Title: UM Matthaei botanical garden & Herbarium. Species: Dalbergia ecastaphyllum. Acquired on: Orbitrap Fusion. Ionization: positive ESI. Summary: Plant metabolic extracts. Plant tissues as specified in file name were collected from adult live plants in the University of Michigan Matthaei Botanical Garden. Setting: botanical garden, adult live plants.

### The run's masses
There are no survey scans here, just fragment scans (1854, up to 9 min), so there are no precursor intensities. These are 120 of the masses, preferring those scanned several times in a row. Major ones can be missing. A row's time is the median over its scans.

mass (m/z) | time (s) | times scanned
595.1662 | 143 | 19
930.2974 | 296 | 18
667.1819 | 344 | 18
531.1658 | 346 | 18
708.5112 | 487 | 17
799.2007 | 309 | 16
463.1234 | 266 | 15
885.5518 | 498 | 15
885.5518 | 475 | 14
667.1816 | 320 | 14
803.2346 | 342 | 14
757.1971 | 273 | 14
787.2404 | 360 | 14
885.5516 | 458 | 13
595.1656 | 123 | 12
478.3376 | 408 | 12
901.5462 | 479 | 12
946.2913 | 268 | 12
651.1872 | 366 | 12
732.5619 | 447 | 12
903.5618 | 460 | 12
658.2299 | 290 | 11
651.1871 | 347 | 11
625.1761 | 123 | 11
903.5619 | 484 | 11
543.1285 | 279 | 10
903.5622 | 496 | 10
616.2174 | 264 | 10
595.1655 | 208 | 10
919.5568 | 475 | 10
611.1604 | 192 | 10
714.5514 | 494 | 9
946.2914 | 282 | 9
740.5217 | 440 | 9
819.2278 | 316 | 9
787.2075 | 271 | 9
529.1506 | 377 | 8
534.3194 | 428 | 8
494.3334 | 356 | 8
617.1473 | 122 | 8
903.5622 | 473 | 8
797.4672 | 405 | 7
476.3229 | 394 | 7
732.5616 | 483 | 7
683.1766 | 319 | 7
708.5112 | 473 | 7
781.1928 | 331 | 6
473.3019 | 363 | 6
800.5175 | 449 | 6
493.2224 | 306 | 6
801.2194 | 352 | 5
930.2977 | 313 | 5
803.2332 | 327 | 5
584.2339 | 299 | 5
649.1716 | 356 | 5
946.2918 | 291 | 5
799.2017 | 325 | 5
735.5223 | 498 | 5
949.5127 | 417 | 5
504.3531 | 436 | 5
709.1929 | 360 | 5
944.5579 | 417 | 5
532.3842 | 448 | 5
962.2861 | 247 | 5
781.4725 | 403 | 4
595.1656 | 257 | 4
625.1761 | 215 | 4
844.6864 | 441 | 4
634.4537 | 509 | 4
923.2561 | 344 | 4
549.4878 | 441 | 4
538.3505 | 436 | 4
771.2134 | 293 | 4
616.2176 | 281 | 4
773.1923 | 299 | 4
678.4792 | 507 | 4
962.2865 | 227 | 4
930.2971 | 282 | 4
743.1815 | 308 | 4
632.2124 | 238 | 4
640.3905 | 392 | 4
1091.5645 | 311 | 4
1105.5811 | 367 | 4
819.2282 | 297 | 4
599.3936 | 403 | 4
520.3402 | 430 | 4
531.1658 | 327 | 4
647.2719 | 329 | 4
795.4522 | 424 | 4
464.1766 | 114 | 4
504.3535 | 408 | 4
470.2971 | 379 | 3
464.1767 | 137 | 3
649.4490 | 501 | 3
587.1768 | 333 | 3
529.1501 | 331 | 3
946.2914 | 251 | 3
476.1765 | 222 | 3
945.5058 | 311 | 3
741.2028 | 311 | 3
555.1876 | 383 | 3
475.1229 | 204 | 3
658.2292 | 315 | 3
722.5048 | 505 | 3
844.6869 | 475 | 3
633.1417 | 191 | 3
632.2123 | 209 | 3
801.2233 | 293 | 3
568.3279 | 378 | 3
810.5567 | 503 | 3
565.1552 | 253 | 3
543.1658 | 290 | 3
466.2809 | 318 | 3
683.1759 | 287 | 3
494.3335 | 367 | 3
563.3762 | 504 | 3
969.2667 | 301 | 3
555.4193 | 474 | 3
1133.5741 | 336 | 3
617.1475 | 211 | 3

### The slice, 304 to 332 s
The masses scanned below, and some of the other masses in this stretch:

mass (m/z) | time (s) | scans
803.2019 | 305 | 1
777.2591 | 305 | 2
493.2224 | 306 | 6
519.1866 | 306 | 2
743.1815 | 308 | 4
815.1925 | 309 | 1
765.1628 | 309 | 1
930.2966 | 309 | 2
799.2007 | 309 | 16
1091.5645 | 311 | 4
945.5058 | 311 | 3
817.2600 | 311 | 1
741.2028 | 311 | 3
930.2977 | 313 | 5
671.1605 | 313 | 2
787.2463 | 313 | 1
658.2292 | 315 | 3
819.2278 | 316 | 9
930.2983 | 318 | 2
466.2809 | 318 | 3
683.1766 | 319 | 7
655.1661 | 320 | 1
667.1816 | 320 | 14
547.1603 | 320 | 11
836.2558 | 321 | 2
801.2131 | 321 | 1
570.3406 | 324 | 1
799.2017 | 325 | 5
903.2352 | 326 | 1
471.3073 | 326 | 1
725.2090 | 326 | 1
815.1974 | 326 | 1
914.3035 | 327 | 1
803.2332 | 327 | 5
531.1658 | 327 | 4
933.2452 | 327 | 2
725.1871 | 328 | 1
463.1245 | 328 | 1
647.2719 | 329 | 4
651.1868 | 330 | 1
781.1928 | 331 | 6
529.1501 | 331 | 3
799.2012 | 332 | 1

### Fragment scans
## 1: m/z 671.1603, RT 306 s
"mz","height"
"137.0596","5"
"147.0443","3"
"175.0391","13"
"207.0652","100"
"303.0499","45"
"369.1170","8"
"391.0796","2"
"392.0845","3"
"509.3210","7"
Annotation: Tentatively COc1cc(C=CC(=O)OCC2OC(Oc3c(-c4ccc(O)c(O)c4)oc4cc(O)cc(O)c4c3=O)C(O)C(O)C2O)cc(OC)c1O or a related isomer (C32H30O16, [M+H]+).
Peak formulas, by exact mass:
  303.0499: C15H11O7+
  207.0652: C11H11O4+
  175.0391: C10H7O3+
  137.0596: C8H9O2+
Candidates for C32H30O16 [M+H]+, with the chance of each:
  COc1cc(C=CC(=O)OCC2OC(Oc3c(-c4ccc(O)c(O)c4)oc4cc(O)cc(O)c4c3=O)C(O)C(O)C2O)cc(OC)c1O (28%)
  COc1cc(C=CC(=O)OCC2OC(Oc3cc(O)c4c(=O)c(O)c(-c5ccc(O)c(O)c5)oc4c3)C(O)C(O)C2O)cc(OC)c1O (in silico) (7%)
  COc1cc(C=CC(=O)OCC2OC(Oc3cc4oc(-c5ccc(O)c(O)c5)cc(=O)c4c(O)c3O)C(O)C(O)C2O)cc(OC)c1O (in silico) (4%)
  something else (61%)

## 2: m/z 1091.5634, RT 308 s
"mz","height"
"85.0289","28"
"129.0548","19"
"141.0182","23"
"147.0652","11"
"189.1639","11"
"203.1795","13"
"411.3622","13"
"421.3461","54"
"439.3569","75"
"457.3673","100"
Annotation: Likely formula C53H86O23 ([M+H]+, ion C53H87O23+).
Peak formulas, by exact mass:
  457.3673: C30H49O3+
  439.3569: C30H47O2+
  421.3461: C30H45O+
  411.3622: C29H47O+
  203.1795: C15H23+
  189.1639: C14H21+
  147.0652: C6H11O4+
  141.0182: C6H5O4+
  129.0548: C6H9O3+
  85.0289: C4H5O2+
Candidates for C53H86O23 [M+H]+, with the chance of each:
  Kudzusaponin SA3, CC1OC(OC2C(OC3C(OC4CCC5(C)C(CCC6(C)C5CC=C5C7CC(C)(C)C(O)C(OC8OCC(O)C(O)C8O)C7(C)CCC56C)C4(C)CO)OC(C(=O)O)C(O)C3O)OC(CO)C(O)C2O)C(O)C(O)C1O (15%)
  CC1OC(OC2C(OC3C(OC4CCC5(C)C(CCC6(C)C5CC=C5C7CC(C)(C)C(OC8OCC(O)C(O)C8O)C(O)C7(C)CCC56C)C4(C)CO)OC(C(=O)O)C(O)C3O)OC(CO)C(O)C2O)C(O)C(O)C1O (3%)
  something else (82%)

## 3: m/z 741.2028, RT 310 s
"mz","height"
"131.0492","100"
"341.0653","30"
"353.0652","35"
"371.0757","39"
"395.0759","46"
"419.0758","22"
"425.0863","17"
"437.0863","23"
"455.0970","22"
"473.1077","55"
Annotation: Likely formula C36H36O17 ([M+H]+, ion C36H37O17+). Likely class: Flavonoids.
Peak formulas, by exact mass:
  473.1077: C23H21O11+
  455.0970: C23H19O10+
  437.0863: C23H17O9+
  425.0863: C22H17O9+
  419.0758: C23H15O8+
  395.0759: C21H15O8+
  371.0757: C19H15O8+
  353.0652: C19H13O7+
  341.0653: C18H13O7+
  131.0492: C9H7O+

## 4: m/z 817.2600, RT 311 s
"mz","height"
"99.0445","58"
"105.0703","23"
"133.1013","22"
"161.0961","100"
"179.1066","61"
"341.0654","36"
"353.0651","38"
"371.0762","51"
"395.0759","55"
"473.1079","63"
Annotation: Best ion formula, uncertain: C32H49O24+. This ion alone may not settle the call.
Peak formulas, by exact mass:
  395.0759: C21H15O8+
  371.0762: C19H15O8+
  353.0651: C19H13O7+
  341.0654: C18H13O7+
  179.1066: C11H15O2+
  161.0961: C11H13O+
  133.1013: C10H13+
  105.0703: C8H9+
  99.0445: C5H7O2+

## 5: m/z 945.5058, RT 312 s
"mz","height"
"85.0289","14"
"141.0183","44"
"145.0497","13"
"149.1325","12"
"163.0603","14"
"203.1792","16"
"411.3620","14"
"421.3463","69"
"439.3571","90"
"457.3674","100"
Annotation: Likely formula C47H76O19 ([M+H]+, ion C47H77O19+).
Peak formulas, by exact mass:
  457.3674: C30H49O3+
  439.3571: C30H47O2+
  421.3463: C30H45O+
  411.3620: C29H47O+
  203.1792: C15H23+
  163.0603: C6H11O5+
  149.1325: C11H17+
  145.0497: C6H9O4+
  141.0183: C6H5O4+
  85.0289: C4H5O2+
Candidates for C47H76O19 [M+H]+, with the chance of each:
  Kudzusaponin SA2, CC1(C)CC2C3=CCC4C5(C)CCC(OC6OC(C(=O)O)C(O)C(O)C6OC6OC(CO)C(O)C(O)C6O)C(C)(CO)C5CCC4(C)C3(C)CCC2(C)C(OC2OCC(O)C(O)C2O)C1O (25%)
  CC1(C)CC2C3=CCC4C5(C)CCC(OC6OC(C(=O)O)C(O)C(O)C6O)C(C)(CO)C5CCC4(C)C3(C)CCC2(C)C(OC2OCC(O)C(OC3OC(CO)C(O)C(O)C3O)C2O)C1O (4%)
  something else (71%)

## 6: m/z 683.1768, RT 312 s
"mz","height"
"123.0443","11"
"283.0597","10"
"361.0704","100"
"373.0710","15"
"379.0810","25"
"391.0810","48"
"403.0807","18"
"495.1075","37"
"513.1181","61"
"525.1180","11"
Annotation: Likely formula C37H30O13 ([M+H]+, ion C37H31O13+). Likely class: Flavonoids.
Peak formulas, by exact mass:
  525.1180: C30H21O9+
  513.1181: C29H21O9+
  495.1075: C29H19O8+
  403.0807: C23H15O7+
  391.0810: C22H15O7+
  379.0810: C21H15O7+
  373.0710: C22H13O6+
  361.0704: C21H13O6+
  283.0597: C16H11O5+
  123.0443: C7H7O2+

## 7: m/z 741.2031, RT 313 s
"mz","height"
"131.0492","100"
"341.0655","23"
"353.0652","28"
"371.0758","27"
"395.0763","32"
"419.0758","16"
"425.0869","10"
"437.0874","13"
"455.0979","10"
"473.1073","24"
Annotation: Likely formula C36H36O17 ([M+H]+, ion C36H37O17+).
Peak formulas, by exact mass:
  473.1073: C23H21O11+
  455.0979: C23H19O10+
  437.0874: C23H17O9+
  425.0869: C22H17O9+
  419.0758: C23H15O8+
  395.0763: C21H15O8+
  371.0758: C19H15O8+
  353.0652: C19H13O7+
  341.0655: C18H13O7+
  131.0492: C9H7O+

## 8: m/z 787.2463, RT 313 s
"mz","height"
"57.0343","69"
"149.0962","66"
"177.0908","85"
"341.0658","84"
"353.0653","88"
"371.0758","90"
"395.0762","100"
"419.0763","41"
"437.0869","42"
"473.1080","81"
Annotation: Best ion formula, uncertain: C38H43O18+. This scan alone may not settle the call.
Peak formulas, by exact mass:
  473.1080: C23H21O11+
  437.0869: C23H17O9+
  419.0763: C23H15O8+
  395.0762: C21H15O8+
  371.0758: C19H15O8+
  353.0653: C19H13O7+
  341.0658: C18H13O7+
  177.0908: C11H13O2+
  149.0962: C10H13O+
  57.0343: C3H5O+

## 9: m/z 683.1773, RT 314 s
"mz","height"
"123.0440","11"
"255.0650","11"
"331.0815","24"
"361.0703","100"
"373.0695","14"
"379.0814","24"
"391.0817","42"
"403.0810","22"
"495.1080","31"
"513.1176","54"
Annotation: Likely formula C37H30O13 ([M+H]+, ion C37H31O13+).
Peak formulas, by exact mass:
  513.1176: C29H21O9+
  495.1080: C29H19O8+
  403.0810: C23H15O7+
  391.0817: C22H15O7+
  379.0814: C21H15O7+
  361.0703: C21H13O6+
  331.0815: C17H15O7+
  255.0650: C15H11O4+
  123.0440: C7H7O2+

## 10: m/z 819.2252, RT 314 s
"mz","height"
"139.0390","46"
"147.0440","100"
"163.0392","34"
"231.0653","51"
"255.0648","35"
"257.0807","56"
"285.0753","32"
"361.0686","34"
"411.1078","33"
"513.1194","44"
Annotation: Tentatively Oc1ccc(C2Oc3c4c(c(C5c6ccc(O)cc6OC(c6ccc(O)c(O)c6)C5O)c(O)c3C(c3ccc(O)cc3O)C2O)OC(c2ccc(O)c(O)c2)C(O)C4)cc1 or a related isomer (C45H38O15, [M+H]+).
Peak formulas, by exact mass:
  513.1194: C29H21O9+
  411.1078: C22H19O8+
  285.0753: C16H13O5+
  257.0807: C15H13O4+
  255.0648: C15H11O4+
  231.0653: C13H11O4+
  163.0392: C9H7O3+
  147.0440: C9H7O2+
  139.0390: C7H7O3+

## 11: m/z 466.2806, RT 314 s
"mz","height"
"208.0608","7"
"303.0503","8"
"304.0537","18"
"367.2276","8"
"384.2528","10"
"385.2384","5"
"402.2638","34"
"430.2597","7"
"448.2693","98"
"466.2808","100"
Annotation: The ion is C25H40NO7+.
Peak formulas, by exact mass:
  466.2808: C25H40NO7+ precursor
  448.2693: C25H38NO6+ (loss of H2O)
  430.2597: C25H36NO5+ (loss of 2 H2O)
  402.2638: C24H36NO4+ (loss of CH2O2 + H2O)
  385.2384: C24H33O4+
  384.2528: C24H34NO3+
  367.2276: C24H31O3+
  208.0608: C10H10NO4+

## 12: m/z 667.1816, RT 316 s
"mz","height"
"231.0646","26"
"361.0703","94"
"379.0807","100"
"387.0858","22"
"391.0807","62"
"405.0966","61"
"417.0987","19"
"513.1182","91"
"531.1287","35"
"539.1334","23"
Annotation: Likely formula C37H30O12 ([M+H]+, ion C37H31O12+). This scan alone may not settle the call.
Peak formulas, by exact mass:
  539.1334: C31H23O9+
  531.1287: C29H23O10+
  513.1182: C29H21O9+
  405.0966: C23H17O7+
  391.0807: C22H15O7+
  387.0858: C23H15O6+
  379.0807: C21H15O7+
  361.0703: C21H13O6+
  231.0646: C13H11O4+

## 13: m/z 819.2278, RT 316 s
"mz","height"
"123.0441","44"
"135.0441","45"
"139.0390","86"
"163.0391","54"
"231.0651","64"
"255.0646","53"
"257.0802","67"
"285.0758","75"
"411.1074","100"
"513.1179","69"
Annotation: Tentatively Oc1ccc(C2Oc3c4c(c(C5c6ccc(O)cc6OC(c6ccc(O)c(O)c6)C5O)c(O)c3C(c3ccc(O)cc3O)C2O)OC(c2ccc(O)c(O)c2)C(O)C4)cc1 or a related isomer (C45H38O15, [M+H]+). Likely class: Flavonoids.
Peak formulas, by exact mass:
  513.1179: C29H21O9+
  411.1074: C22H19O8+
  285.0758: C16H13O5+
  257.0802: C15H13O4+
  255.0646: C15H11O4+
  231.0651: C13H11O4+
  163.0391: C9H7O3+
  139.0390: C7H7O3+
  135.0441: C8H7O2+
  123.0441: C7H7O2+

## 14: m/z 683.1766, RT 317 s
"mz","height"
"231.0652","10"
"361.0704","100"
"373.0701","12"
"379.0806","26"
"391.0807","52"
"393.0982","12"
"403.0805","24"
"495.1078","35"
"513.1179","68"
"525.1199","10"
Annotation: Likely formula C37H30O13 ([M+H]+, ion C37H31O13+).
Peak formulas, by exact mass:
  513.1179: C29H21O9+
  495.1078: C29H19O8+
  403.0805: C23H15O7+
  391.0807: C22H15O7+
  379.0806: C21H15O7+
  373.0701: C22H13O6+
  361.0704: C21H13O6+
  231.0652: C13H11O4+

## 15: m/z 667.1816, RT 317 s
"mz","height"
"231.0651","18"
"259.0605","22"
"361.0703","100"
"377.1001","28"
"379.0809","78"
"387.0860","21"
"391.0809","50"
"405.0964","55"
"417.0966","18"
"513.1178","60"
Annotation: Likely formula C37H30O12 ([M+H]+, ion C37H31O12+). This scan alone may not settle the call.
Peak formulas, by exact mass:
  513.1178: C29H21O9+
  417.0966: C24H17O7+
  405.0964: C23H17O7+
  391.0809: C22H15O7+
  387.0860: C23H15O6+
  379.0809: C21H15O7+
  361.0703: C21H13O6+
  259.0605: C14H11O5+
  231.0651: C13H11O4+

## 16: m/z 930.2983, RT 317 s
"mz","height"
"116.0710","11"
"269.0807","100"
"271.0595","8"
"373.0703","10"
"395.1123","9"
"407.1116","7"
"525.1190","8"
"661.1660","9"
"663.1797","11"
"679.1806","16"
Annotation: Best ion formula, uncertain: C42H53NNaO21+. This ion alone may not settle the call.
Peak formulas, by exact mass:
  663.1797: C30H33NO16+•
  407.1116: C23H19O7+
  395.1123: C22H19O7+
  373.0703: C22H13O6+
  271.0595: C15H11O5+
  269.0807: C16H13O4+
  116.0710: C5H10NO2+

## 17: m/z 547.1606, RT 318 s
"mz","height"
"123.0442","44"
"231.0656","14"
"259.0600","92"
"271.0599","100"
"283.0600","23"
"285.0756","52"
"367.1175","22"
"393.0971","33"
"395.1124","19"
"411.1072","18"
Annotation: The ion is C30H27O10+. Likely class: Flavonoids.
Peak formulas, by exact mass:
  411.1072: C22H19O8+
  395.1124: C22H19O7+
  393.0971: C22H17O7+
  367.1175: C21H19O6+
  285.0756: C16H13O5+
  283.0600: C16H11O5+
  271.0599: C15H11O5+
  259.0600: C14H11O5+
  231.0656: C13H11O4+
  123.0442: C7H7O2+

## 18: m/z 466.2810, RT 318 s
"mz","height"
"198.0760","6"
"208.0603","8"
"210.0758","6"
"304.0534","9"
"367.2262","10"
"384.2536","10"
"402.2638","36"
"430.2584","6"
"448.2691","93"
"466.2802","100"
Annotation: Likely formula C25H39NO7 ([M+H]+, ion C25H40NO7+).
Peak formulas, by exact mass:
  466.2802: C25H40NO7+ precursor
  448.2691: C25H38NO6+ (loss of H2O)
  430.2584: C25H36NO5+ (loss of 2 H2O)
  402.2638: C24H36NO4+ (loss of CH2O2 + H2O)
  384.2536: C24H34NO3+
  367.2262: C24H31O3+
  210.0758: C10H12NO4+
  208.0603: C10H10NO4+
  198.0760: C9H12NO4+

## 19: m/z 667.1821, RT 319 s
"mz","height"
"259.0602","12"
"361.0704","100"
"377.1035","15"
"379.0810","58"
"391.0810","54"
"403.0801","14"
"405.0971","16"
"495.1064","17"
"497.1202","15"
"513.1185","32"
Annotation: Best ion formula, uncertain: C28H36NaO17+. This scan alone may not settle the call.

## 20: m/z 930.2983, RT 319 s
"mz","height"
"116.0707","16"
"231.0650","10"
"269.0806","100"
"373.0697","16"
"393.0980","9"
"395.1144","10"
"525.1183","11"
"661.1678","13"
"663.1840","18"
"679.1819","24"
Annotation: Best ion formula, uncertain: C42H53NNaO21+. This ion alone may not settle the call.
Peak formulas, by exact mass:
  661.1678: C21H36NNaO21+•
  395.1144: C25H17NO4+•
  393.0980: C22H17O7+
  269.0806: C16H13O4+
  231.0650: C13H11O4+
  116.0707: C5H10NO2+

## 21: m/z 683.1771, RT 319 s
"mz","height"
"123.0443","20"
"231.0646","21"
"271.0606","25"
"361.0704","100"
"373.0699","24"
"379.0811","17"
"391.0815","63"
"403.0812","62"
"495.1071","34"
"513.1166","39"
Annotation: Likely formula C37H30O13 ([M+H]+, ion C37H31O13+). Likely class: Flavonoids.
Peak formulas, by exact mass:
  495.1071: C29H19O8+
  403.0812: C23H15O7+
  391.0815: C22H15O7+
  379.0811: C21H15O7+
  373.0699: C22H13O6+
  361.0704: C21H13O6+
  271.0606: C15H11O5+
  231.0646: C13H11O4+
  123.0443: C7H7O2+

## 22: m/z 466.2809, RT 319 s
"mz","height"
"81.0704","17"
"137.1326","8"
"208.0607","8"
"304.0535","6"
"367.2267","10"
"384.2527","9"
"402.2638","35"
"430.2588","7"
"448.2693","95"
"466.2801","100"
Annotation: Likely formula C25H39NO7 ([M+H]+, ion C25H40NO7+).
Peak formulas, by exact mass:
  466.2801: C25H40NO7+ precursor
  448.2693: C25H38NO6+ (loss of H2O)
  430.2588: C25H36NO5+ (loss of 2 H2O)
  402.2638: C24H36NO4+ (loss of CH2O2 + H2O)
  384.2527: C24H34NO3+
  367.2267: C24H31O3+
  208.0607: C10H10NO4+
  137.1326: C10H17+
  81.0704: C6H9+

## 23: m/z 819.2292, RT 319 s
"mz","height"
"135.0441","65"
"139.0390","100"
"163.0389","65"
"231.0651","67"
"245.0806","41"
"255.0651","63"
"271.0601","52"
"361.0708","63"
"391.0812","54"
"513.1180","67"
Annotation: Tentatively Oc1ccc(C2Oc3c4c(c(C5c6ccc(O)cc6OC(c6ccc(O)c(O)c6)C5O)c(O)c3C(c3ccc(O)cc3O)C2O)OC(c2ccc(O)c(O)c2)C(O)C4)cc1 or a related isomer (C45H38O15, [M+H]+).
Peak formulas, by exact mass:
  513.1180: C29H21O9+
  391.0812: C22H15O7+
  361.0708: C21H13O6+
  271.0601: C15H11O5+
  255.0651: C15H11O4+
  245.0806: C14H13O4+
  231.0651: C13H11O4+
  163.0389: C9H7O3+
  139.0390: C7H7O3+
  135.0441: C8H7O2+

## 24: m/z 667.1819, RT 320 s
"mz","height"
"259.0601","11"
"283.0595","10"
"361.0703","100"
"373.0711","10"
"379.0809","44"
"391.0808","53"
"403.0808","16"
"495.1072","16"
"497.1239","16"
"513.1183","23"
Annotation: Formula candidates: C37H31O12+ 0.60. The first would be C37H30O12 as [M+H]+. If C37H31O12+: fragment formulas: 513.1183 C29H21O9+, 497.1239 C29H21O8+, 495.1072 C29H19O8+, 403.0808 C23H15O7+, 391.0808 C22H15O7+, 379.0809 C21H15O7+, 373.0711 C22H13O6+, 361.0703 C21H13O6+, 283.0595 C16H11O5+, 259.0601 C14H11O5+. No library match.

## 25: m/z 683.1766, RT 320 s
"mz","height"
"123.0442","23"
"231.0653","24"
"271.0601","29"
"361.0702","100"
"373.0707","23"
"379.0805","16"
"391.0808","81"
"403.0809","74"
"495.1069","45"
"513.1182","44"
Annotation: Likely formula C37H30O13 ([M+H]+, ion C37H31O13+).
Peak formulas, by exact mass:
  513.1182: C29H21O9+
  495.1069: C29H19O8+
  403.0809: C23H15O7+
  391.0808: C22H15O7+
  379.0805: C21H15O7+
  373.0707: C22H13O6+
  361.0702: C21H13O6+
  271.0601: C15H11O5+
  231.0653: C13H11O4+
  123.0442: C7H7O2+

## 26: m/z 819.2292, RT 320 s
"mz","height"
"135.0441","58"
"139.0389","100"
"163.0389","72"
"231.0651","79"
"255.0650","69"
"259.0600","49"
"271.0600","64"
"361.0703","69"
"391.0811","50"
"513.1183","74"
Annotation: Tentatively Oc1ccc(C2Oc3c4c(c(C5c6ccc(O)cc6OC(c6ccc(O)c(O)c6)C5O)c(O)c3C(c3ccc(O)cc3O)C2O)OC(c2ccc(O)c(O)c2)C(O)C4)cc1 or a related isomer (C45H38O15, [M+H]+).
Peak formulas, by exact mass:
  513.1183: C29H21O9+
  391.0811: C22H15O7+
  361.0703: C21H13O6+
  271.0600: C15H11O5+
  259.0600: C14H11O5+
  255.0650: C15H11O4+
  231.0651: C13H11O4+
  163.0389: C9H7O3+
  139.0389: C7H7O3+
  135.0441: C8H7O2+

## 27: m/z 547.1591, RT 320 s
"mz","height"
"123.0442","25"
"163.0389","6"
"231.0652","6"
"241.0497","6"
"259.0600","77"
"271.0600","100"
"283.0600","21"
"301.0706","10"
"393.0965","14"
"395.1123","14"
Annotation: Likely formula C30H26O10 ([M+H]+, ion C30H27O10+).
Peak formulas, by exact mass:
  395.1123: C22H19O7+
  393.0965: C22H17O7+
  301.0706: C16H13O6+
  283.0600: C16H11O5+
  271.0600: C15H11O5+
  259.0600: C14H11O5+
  241.0497: C14H9O4+
  231.0652: C13H11O4+
  163.0389: C9H7O3+
  123.0442: C7H7O2+

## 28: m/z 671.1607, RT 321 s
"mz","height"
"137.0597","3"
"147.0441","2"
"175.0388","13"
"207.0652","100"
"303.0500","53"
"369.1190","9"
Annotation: Tentatively COc1cc(C=CC(=O)OCC2OC(Oc3c(-c4ccc(O)c(O)c4)oc4cc(O)cc(O)c4c3=O)C(O)C(O)C2O)cc(OC)c1O or a related isomer (C32H30O16, [M+H]+).
Peak formulas, by exact mass:
  369.1190: C17H21O9+
  303.0500: C15H11O7+
  207.0652: C11H11O4+
  175.0388: C10H7O3+
Candidates for C32H30O16 [M+H]+, with the chance of each:
  COc1cc(C=CC(=O)OCC2OC(Oc3c(-c4ccc(O)c(O)c4)oc4cc(O)cc(O)c4c3=O)C(O)C(O)C2O)cc(OC)c1O (28%)
  COc1cc(C=CC(=O)OCC2OC(Oc3cc(O)c4c(=O)c(O)c(-c5ccc(O)c(O)c5)oc4c3)C(O)C(O)C2O)cc(OC)c1O (in silico) (7%)
  COc1cc(C=CC(=O)OCC2OC(Oc3cc4oc(-c5ccc(O)c(O)c5)cc(=O)c4c(O)c3O)C(O)C(O)C2O)cc(OC)c1O (in silico) (4%)
  something else (61%)

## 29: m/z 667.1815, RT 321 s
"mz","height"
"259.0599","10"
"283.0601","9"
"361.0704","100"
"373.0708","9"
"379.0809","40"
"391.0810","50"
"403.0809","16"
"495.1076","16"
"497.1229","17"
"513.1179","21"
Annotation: Likely formula C37H30O12 ([M+H]+, ion C37H31O12+). This scan alone may not settle the call.
Peak formulas, by exact mass:
  513.1179: C29H21O9+
  497.1229: C29H21O8+
  495.1076: C29H19O8+
  403.0809: C23H15O7+
  391.0810: C22H15O7+
  379.0809: C21H15O7+
  373.0708: C22H13O6+
  361.0704: C21H13O6+
  283.0601: C16H11O5+
  259.0599: C14H11O5+

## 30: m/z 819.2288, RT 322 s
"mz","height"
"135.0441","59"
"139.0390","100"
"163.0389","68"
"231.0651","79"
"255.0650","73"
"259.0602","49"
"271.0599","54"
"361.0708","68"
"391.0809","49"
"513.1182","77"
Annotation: Tentatively Oc1ccc(C2Oc3c4c(c(C5c6ccc(O)cc6OC(c6ccc(O)c(O)c6)C5O)c(O)c3C(c3ccc(O)cc3O)C2O)OC(c2ccc(O)c(O)c2)C(O)C4)cc1 or a related isomer (C45H38O15, [M+H]+).
Peak formulas, by exact mass:
  513.1182: C29H21O9+
  391.0809: C22H15O7+
  361.0708: C21H13O6+
  271.0599: C15H11O5+
  259.0602: C14H11O5+
  255.0650: C15H11O4+
  231.0651: C13H11O4+
  163.0389: C9H7O3+
  139.0390: C7H7O3+
  135.0441: C8H7O2+

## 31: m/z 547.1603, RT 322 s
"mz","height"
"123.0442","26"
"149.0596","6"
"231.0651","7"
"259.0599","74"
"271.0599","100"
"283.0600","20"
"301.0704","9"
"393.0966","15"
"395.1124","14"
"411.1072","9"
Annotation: Likely formula C30H26O10 ([M+H]+, ion C30H27O10+).
Peak formulas, by exact mass:
  411.1072: C22H19O8+
  395.1124: C22H19O7+
  393.0966: C22H17O7+
  301.0704: C16H13O6+
  283.0600: C16H11O5+
  271.0599: C15H11O5+
  259.0599: C14H11O5+
  231.0651: C13H11O4+
  149.0596: C9H9O2+
  123.0442: C7H7O2+

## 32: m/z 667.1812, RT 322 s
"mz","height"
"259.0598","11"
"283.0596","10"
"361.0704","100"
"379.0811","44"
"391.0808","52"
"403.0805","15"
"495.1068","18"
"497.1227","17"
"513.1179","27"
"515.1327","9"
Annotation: Likely formula C37H30O12 ([M+H]+, ion C37H31O12+). This scan alone may not settle the call.
Peak formulas, by exact mass:
  515.1327: C29H23O9+
  513.1179: C29H21O9+
  497.1227: C29H21O8+
  495.1068: C29H19O8+
  403.0805: C23H15O7+
  391.0808: C22H15O7+
  379.0811: C21H15O7+
  361.0704: C21H13O6+
  283.0596: C16H11O5+
  259.0598: C14H11O5+

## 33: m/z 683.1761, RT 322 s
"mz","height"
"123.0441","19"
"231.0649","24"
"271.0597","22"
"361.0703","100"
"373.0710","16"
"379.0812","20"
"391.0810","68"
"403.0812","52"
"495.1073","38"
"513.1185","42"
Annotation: Likely formula C37H30O13 ([M+H]+, ion C37H31O13+).
Peak formulas, by exact mass:
  513.1185: C29H21O9+
  495.1073: C29H19O8+
  403.0812: C23H15O7+
  391.0810: C22H15O7+
  379.0812: C21H15O7+
  373.0710: C22H13O6+
  361.0703: C21H13O6+
  271.0597: C15H11O5+
  231.0649: C13H11O4+
  123.0441: C7H7O2+

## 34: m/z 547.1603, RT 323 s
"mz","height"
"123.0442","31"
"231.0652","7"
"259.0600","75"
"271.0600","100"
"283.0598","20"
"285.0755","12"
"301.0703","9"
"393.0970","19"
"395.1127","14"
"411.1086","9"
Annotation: The ion is C30H27O10+. Likely class: Flavonoids.
Peak formulas, by exact mass:
  411.1086: C22H19O8+
  395.1127: C22H19O7+
  393.0970: C22H17O7+
  301.0703: C16H13O6+
  285.0755: C16H13O5+
  283.0598: C16H11O5+
  271.0600: C15H11O5+
  259.0600: C14H11O5+
  231.0652: C13H11O4+
  123.0442: C7H7O2+

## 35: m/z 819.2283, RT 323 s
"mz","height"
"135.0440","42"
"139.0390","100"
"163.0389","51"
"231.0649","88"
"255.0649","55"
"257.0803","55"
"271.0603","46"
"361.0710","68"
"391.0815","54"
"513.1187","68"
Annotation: Tentatively Oc1ccc(C2Oc3c4c(c(C5c6ccc(O)cc6OC(c6ccc(O)c(O)c6)C5O)c(O)c3C(c3ccc(O)cc3O)C2O)OC(c2ccc(O)c(O)c2)C(O)C4)cc1 or a related isomer (C45H38O15, [M+H]+).
Peak formulas, by exact mass:
  513.1187: C29H21O9+
  391.0815: C22H15O7+
  361.0710: C21H13O6+
  271.0603: C15H11O5+
  257.0803: C15H13O4+
  255.0649: C15H11O4+
  231.0649: C13H11O4+
  163.0389: C9H7O3+
  139.0390: C7H7O3+
  135.0440: C8H7O2+

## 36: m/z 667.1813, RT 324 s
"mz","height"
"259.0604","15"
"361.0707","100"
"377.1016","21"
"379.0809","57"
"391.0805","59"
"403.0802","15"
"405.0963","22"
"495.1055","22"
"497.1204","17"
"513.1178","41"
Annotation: Likely formula C37H30O12 ([M+H]+, ion C37H31O12+). This scan alone may not settle the call.
Peak formulas, by exact mass:
  513.1178: C29H21O9+
  405.0963: C23H17O7+
  403.0802: C23H15O7+
  391.0805: C22H15O7+
  379.0809: C21H15O7+
  377.1016: C22H17O6+
  361.0707: C21H13O6+
  259.0604: C14H11O5+

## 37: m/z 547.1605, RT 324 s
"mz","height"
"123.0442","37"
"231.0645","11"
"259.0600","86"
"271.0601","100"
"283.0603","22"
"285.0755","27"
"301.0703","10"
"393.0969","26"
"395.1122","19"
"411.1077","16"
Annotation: Likely formula C30H26O10 ([M+H]+, ion C30H27O10+).
Peak formulas, by exact mass:
  411.1077: C22H19O8+
  395.1122: C22H19O7+
  393.0969: C22H17O7+
  301.0703: C16H13O6+
  285.0755: C16H13O5+
  283.0603: C16H11O5+
  271.0601: C15H11O5+
  259.0600: C14H11O5+
  231.0645: C13H11O4+
  123.0442: C7H7O2+

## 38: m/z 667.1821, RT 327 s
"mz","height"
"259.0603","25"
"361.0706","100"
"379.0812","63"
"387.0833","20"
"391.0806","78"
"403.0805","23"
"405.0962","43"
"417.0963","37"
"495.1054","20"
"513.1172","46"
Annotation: Likely formula C37H30O12 ([M+H]+, ion C37H31O12+). This scan alone may not settle the call.
Peak formulas, by exact mass:
  513.1172: C29H21O9+
  417.0963: C24H17O7+
  405.0962: C23H17O7+
  403.0805: C23H15O7+
  391.0806: C22H15O7+
  379.0812: C21H15O7+
  361.0706: C21H13O6+
  259.0603: C14H11O5+

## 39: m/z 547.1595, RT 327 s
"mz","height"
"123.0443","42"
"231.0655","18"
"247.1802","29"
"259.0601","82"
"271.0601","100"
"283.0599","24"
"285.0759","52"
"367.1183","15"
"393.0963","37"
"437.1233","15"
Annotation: The ion is C30H27O10+. Likely class: Flavonoids.
Peak formulas, by exact mass:
  437.1233: C24H21O8+
  393.0963: C22H17O7+
  367.1183: C21H19O6+
  285.0759: C16H13O5+
  283.0599: C16H11O5+
  271.0601: C15H11O5+
  259.0601: C14H11O5+
  231.0655: C13H11O4+
  123.0443: C7H7O2+

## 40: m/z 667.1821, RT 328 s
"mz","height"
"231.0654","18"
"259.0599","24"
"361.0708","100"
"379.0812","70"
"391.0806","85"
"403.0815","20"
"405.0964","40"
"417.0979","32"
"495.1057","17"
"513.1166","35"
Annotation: Likely formula C37H30O12 ([M+H]+, ion C37H31O12+). This scan alone may not settle the call.
Peak formulas, by exact mass:
  417.0979: C24H17O7+
  405.0964: C23H17O7+
  403.0815: C23H15O7+
  391.0806: C22H15O7+
  379.0812: C21H15O7+
  361.0708: C21H13O6+
  259.0599: C14H11O5+
  231.0654: C13H11O4+

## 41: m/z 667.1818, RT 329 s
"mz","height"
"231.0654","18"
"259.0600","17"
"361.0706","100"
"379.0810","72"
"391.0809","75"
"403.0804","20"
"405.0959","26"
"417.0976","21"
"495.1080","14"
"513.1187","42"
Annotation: Likely formula C37H30O12 ([M+H]+, ion C37H31O12+). This scan alone may not settle the call.
Peak formulas, by exact mass:
  513.1187: C29H21O9+
  495.1080: C29H19O8+
  417.0976: C24H17O7+
  405.0959: C23H17O7+
  403.0804: C23H15O7+
  391.0809: C22H15O7+
  379.0810: C21H15O7+
  361.0706: C21H13O6+
  259.0600: C14H11O5+
  231.0654: C13H11O4+

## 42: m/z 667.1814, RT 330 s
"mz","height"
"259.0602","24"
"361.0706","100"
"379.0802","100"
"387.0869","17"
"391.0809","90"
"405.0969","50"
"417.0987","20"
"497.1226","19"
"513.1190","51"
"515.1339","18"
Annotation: Likely formula C37H30O12 ([M+H]+, ion C37H31O12+). This scan alone may not settle the call.
Peak formulas, by exact mass:
  515.1339: C29H23O9+
  513.1190: C29H21O9+
  497.1226: C29H21O8+
  405.0969: C23H17O7+
  391.0809: C22H15O7+
  387.0869: C23H15O6+
  361.0706: C21H13O6+
  259.0602: C14H11O5+

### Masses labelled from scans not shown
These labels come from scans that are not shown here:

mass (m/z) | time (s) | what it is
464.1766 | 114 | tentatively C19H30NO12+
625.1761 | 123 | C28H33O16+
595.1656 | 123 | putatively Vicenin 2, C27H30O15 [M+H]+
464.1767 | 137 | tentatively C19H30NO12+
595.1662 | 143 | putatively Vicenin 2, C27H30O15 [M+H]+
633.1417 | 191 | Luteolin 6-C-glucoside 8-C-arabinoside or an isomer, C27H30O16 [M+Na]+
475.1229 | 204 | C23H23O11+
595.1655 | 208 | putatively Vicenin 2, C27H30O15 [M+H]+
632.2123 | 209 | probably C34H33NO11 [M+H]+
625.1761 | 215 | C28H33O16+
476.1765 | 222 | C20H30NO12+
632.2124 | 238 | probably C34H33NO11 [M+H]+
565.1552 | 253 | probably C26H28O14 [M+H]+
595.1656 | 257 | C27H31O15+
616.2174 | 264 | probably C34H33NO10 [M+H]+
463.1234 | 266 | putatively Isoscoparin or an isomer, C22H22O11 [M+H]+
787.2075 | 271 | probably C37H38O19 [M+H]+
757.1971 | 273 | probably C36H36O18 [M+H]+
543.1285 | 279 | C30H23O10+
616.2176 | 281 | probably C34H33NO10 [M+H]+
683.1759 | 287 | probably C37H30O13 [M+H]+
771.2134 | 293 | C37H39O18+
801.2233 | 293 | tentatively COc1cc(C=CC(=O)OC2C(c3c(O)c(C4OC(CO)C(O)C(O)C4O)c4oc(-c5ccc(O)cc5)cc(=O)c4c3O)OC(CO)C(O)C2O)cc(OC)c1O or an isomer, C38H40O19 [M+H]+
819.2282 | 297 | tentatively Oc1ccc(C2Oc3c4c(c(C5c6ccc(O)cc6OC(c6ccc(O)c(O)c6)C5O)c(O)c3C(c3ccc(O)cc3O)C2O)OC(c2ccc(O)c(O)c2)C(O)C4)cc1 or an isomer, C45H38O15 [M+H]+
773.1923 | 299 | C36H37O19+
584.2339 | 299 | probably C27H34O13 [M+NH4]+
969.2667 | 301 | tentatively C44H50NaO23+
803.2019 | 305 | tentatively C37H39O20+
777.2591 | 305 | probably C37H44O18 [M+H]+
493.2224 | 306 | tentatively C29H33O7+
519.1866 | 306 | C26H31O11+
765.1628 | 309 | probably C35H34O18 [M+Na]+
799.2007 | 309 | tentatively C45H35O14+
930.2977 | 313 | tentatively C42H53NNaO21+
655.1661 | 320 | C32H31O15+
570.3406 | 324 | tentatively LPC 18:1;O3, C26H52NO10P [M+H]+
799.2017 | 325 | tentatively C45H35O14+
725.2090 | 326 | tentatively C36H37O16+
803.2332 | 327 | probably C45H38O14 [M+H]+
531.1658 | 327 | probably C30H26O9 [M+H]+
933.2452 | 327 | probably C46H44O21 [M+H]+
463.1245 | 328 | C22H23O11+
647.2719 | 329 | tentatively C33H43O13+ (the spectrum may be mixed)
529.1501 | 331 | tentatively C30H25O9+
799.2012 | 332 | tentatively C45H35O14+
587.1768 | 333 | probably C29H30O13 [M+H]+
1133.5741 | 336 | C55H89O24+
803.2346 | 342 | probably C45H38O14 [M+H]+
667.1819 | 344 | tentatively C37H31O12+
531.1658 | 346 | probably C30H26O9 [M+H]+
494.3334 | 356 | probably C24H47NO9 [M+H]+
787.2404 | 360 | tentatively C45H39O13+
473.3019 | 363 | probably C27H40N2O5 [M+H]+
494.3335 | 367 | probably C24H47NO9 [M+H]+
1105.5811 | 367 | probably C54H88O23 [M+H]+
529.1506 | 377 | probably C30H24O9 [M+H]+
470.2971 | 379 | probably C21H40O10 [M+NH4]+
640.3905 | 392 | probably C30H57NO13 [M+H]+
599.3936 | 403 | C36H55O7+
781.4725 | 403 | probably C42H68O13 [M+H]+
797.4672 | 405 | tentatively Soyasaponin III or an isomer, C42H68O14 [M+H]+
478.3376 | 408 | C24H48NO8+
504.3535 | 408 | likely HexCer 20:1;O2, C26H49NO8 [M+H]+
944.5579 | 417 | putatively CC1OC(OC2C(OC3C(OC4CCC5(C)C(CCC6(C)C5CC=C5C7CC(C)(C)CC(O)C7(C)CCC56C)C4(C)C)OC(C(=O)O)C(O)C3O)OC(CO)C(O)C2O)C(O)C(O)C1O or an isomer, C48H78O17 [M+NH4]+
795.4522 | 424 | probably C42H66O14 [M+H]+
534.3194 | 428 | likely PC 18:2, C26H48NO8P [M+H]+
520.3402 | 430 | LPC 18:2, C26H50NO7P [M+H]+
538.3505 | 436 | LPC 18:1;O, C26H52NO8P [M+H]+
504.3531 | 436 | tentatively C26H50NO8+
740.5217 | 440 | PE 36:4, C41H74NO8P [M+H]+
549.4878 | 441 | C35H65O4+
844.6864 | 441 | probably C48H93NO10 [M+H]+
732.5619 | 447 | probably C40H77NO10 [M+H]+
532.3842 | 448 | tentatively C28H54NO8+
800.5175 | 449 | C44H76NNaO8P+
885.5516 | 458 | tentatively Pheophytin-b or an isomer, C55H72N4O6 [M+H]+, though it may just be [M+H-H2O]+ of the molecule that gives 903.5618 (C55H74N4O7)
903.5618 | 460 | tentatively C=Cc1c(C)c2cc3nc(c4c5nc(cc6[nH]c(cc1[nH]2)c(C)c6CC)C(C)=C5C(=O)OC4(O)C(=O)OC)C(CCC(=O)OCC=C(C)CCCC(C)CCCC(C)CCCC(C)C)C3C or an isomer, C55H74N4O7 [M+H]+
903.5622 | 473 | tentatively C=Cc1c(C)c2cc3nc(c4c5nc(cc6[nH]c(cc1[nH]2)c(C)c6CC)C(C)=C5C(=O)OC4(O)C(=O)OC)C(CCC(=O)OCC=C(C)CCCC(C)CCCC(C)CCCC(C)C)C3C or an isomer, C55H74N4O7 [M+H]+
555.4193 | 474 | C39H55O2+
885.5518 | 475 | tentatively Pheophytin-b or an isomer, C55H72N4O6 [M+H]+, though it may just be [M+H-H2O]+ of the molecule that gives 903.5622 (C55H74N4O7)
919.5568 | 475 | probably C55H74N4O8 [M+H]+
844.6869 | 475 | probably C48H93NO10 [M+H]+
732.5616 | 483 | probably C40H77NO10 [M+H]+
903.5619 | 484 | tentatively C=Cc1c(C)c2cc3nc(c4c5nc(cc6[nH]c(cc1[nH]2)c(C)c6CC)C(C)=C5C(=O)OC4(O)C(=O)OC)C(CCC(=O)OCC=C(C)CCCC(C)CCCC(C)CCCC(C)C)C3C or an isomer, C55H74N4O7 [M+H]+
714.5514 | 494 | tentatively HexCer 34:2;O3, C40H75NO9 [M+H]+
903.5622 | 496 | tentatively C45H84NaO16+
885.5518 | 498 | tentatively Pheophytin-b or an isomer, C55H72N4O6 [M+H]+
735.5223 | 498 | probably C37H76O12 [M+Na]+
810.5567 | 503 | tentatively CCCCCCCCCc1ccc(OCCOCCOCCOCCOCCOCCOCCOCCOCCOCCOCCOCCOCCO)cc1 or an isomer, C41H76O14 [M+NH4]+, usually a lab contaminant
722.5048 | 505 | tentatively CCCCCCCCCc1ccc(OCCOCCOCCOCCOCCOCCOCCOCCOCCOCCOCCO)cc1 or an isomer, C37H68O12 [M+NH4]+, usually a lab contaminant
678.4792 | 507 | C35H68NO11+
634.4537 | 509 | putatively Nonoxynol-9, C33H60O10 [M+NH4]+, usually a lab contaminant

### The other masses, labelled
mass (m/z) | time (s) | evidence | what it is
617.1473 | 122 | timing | probably [M+Na]+ of the molecule that gives 595.1656 (putatively Vicenin 2)
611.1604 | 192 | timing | probably [M+H]+ of the molecule that gives 633.1417 (Luteolin 6-C-glucoside 8-C-arabinoside or an isomer)
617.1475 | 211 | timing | probably [M+Na]+ of the molecule that gives 595.1655 (putatively Vicenin 2)
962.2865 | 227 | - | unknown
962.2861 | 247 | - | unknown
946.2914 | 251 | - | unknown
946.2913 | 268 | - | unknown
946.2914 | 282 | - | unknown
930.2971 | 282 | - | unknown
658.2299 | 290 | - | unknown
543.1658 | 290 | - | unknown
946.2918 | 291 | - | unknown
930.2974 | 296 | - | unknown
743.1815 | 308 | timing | probably [M+H]+ of the molecule that gives 765.1628 (C35H34O18)
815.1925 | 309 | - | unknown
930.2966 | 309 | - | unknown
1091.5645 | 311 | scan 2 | probably C53H86O23 [M+H]+
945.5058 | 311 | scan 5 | probably C47H76O19 [M+H]+
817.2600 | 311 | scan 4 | tentatively C32H49O24+
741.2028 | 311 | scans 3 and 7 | probably C36H36O17 [M+H]+
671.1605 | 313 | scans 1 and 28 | tentatively COc1cc(C=CC(=O)OCC2OC(Oc3c(-c4ccc(O)c(O)c4)oc4cc(O)cc(O)c4c3=O)C(O)C(O)C2O)cc(OC)c1O or an isomer, C32H30O16 [M+H]+
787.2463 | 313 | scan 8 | tentatively C38H43O18+
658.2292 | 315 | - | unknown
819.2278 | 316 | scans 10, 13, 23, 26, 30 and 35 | tentatively Oc1ccc(C2Oc3c4c(c(C5c6ccc(O)cc6OC(c6ccc(O)c(O)c6)C5O)c(O)c3C(c3ccc(O)cc3O)C2O)OC(c2ccc(O)c(O)c2)C(O)C4)cc1 or an isomer, C45H38O15 [M+H]+
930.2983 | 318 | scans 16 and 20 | tentatively C42H53NNaO21+
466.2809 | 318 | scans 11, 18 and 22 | probably C25H39NO7 [M+H]+
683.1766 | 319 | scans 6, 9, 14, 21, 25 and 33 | probably C37H30O13 [M+H]+
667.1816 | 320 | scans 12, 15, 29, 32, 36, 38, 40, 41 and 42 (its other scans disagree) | probably C37H30O12 [M+H]+
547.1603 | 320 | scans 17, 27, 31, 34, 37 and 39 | probably C30H26O10 [M+H]+
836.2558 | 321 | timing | probably [M+NH4]+ of the molecule that gives 819.2278 (C45H38O15)
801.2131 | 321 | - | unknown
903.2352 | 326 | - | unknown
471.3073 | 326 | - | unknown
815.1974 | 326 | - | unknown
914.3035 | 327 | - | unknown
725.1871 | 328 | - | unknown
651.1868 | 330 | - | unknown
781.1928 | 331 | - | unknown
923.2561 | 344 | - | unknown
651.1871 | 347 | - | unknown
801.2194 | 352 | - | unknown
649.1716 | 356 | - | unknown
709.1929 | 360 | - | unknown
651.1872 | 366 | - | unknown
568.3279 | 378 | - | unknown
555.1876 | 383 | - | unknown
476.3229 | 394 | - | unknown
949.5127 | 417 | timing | probably [M+Na]+ of the molecule that gives 944.5579 (C48H78O17)
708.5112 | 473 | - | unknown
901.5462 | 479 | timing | probably [M+H-H2O]+ of the molecule that gives 919.5568 (C55H74N4O8)
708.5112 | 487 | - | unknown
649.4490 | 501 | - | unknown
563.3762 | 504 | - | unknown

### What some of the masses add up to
- At 123 s, 2 masses probably come from one molecule, putatively Vicenin 2 (C27H30O15): 595.1656 [M+H]+ and 617.1473 [M+Na]+.
- At 191 s, 2 masses probably come from one molecule, Luteolin 6-C-glucoside 8-C-arabinoside or an isomer (C27H30O16): 633.1417 [M+Na]+ and 611.1604 [M+H]+.
- At 208 s, 2 masses probably come from one molecule, putatively Vicenin 2 (C27H30O15): 595.1655 [M+H]+ and 617.1475 [M+Na]+.
- At 309 s, 2 masses probably come from one molecule, C35H34O18: 765.1628 [M+Na]+ and 743.1815 [M+H]+.
- At 316 s, 2 masses probably come from one molecule, tentatively Oc1ccc(C2Oc3c4c(c(C5c6ccc(O)cc6OC(c6ccc(O)c(O)c6)C5O)c(O)c3C(c3ccc(O)cc3O)C2O)OC(c2ccc(O)c(O)c2)C(O)C4)cc1 or an isomer (C45H38O15): 819.2278 [M+H]+ and 836.2558 [M+NH4]+.
- At 417 s, 2 masses probably come from one molecule, putatively CC1OC(OC2C(OC3C(OC4CCC5(C)C(CCC6(C)C5CC=C5C7CC(C)(C)CC(O)C7(C)CCC56C)C4(C)C)OC(C(=O)O)C(O)C3O)OC(CO)C(O)C2O)C(O)C(O)C1O or an isomer (C48H78O17): 944.5579 [M+NH4]+ and 949.5127 [M+Na]+.
- At 475 s, 2 masses probably come from one molecule, C55H74N4O8: 919.5568 [M+H]+ and 901.5462 [M+H-H2O]+.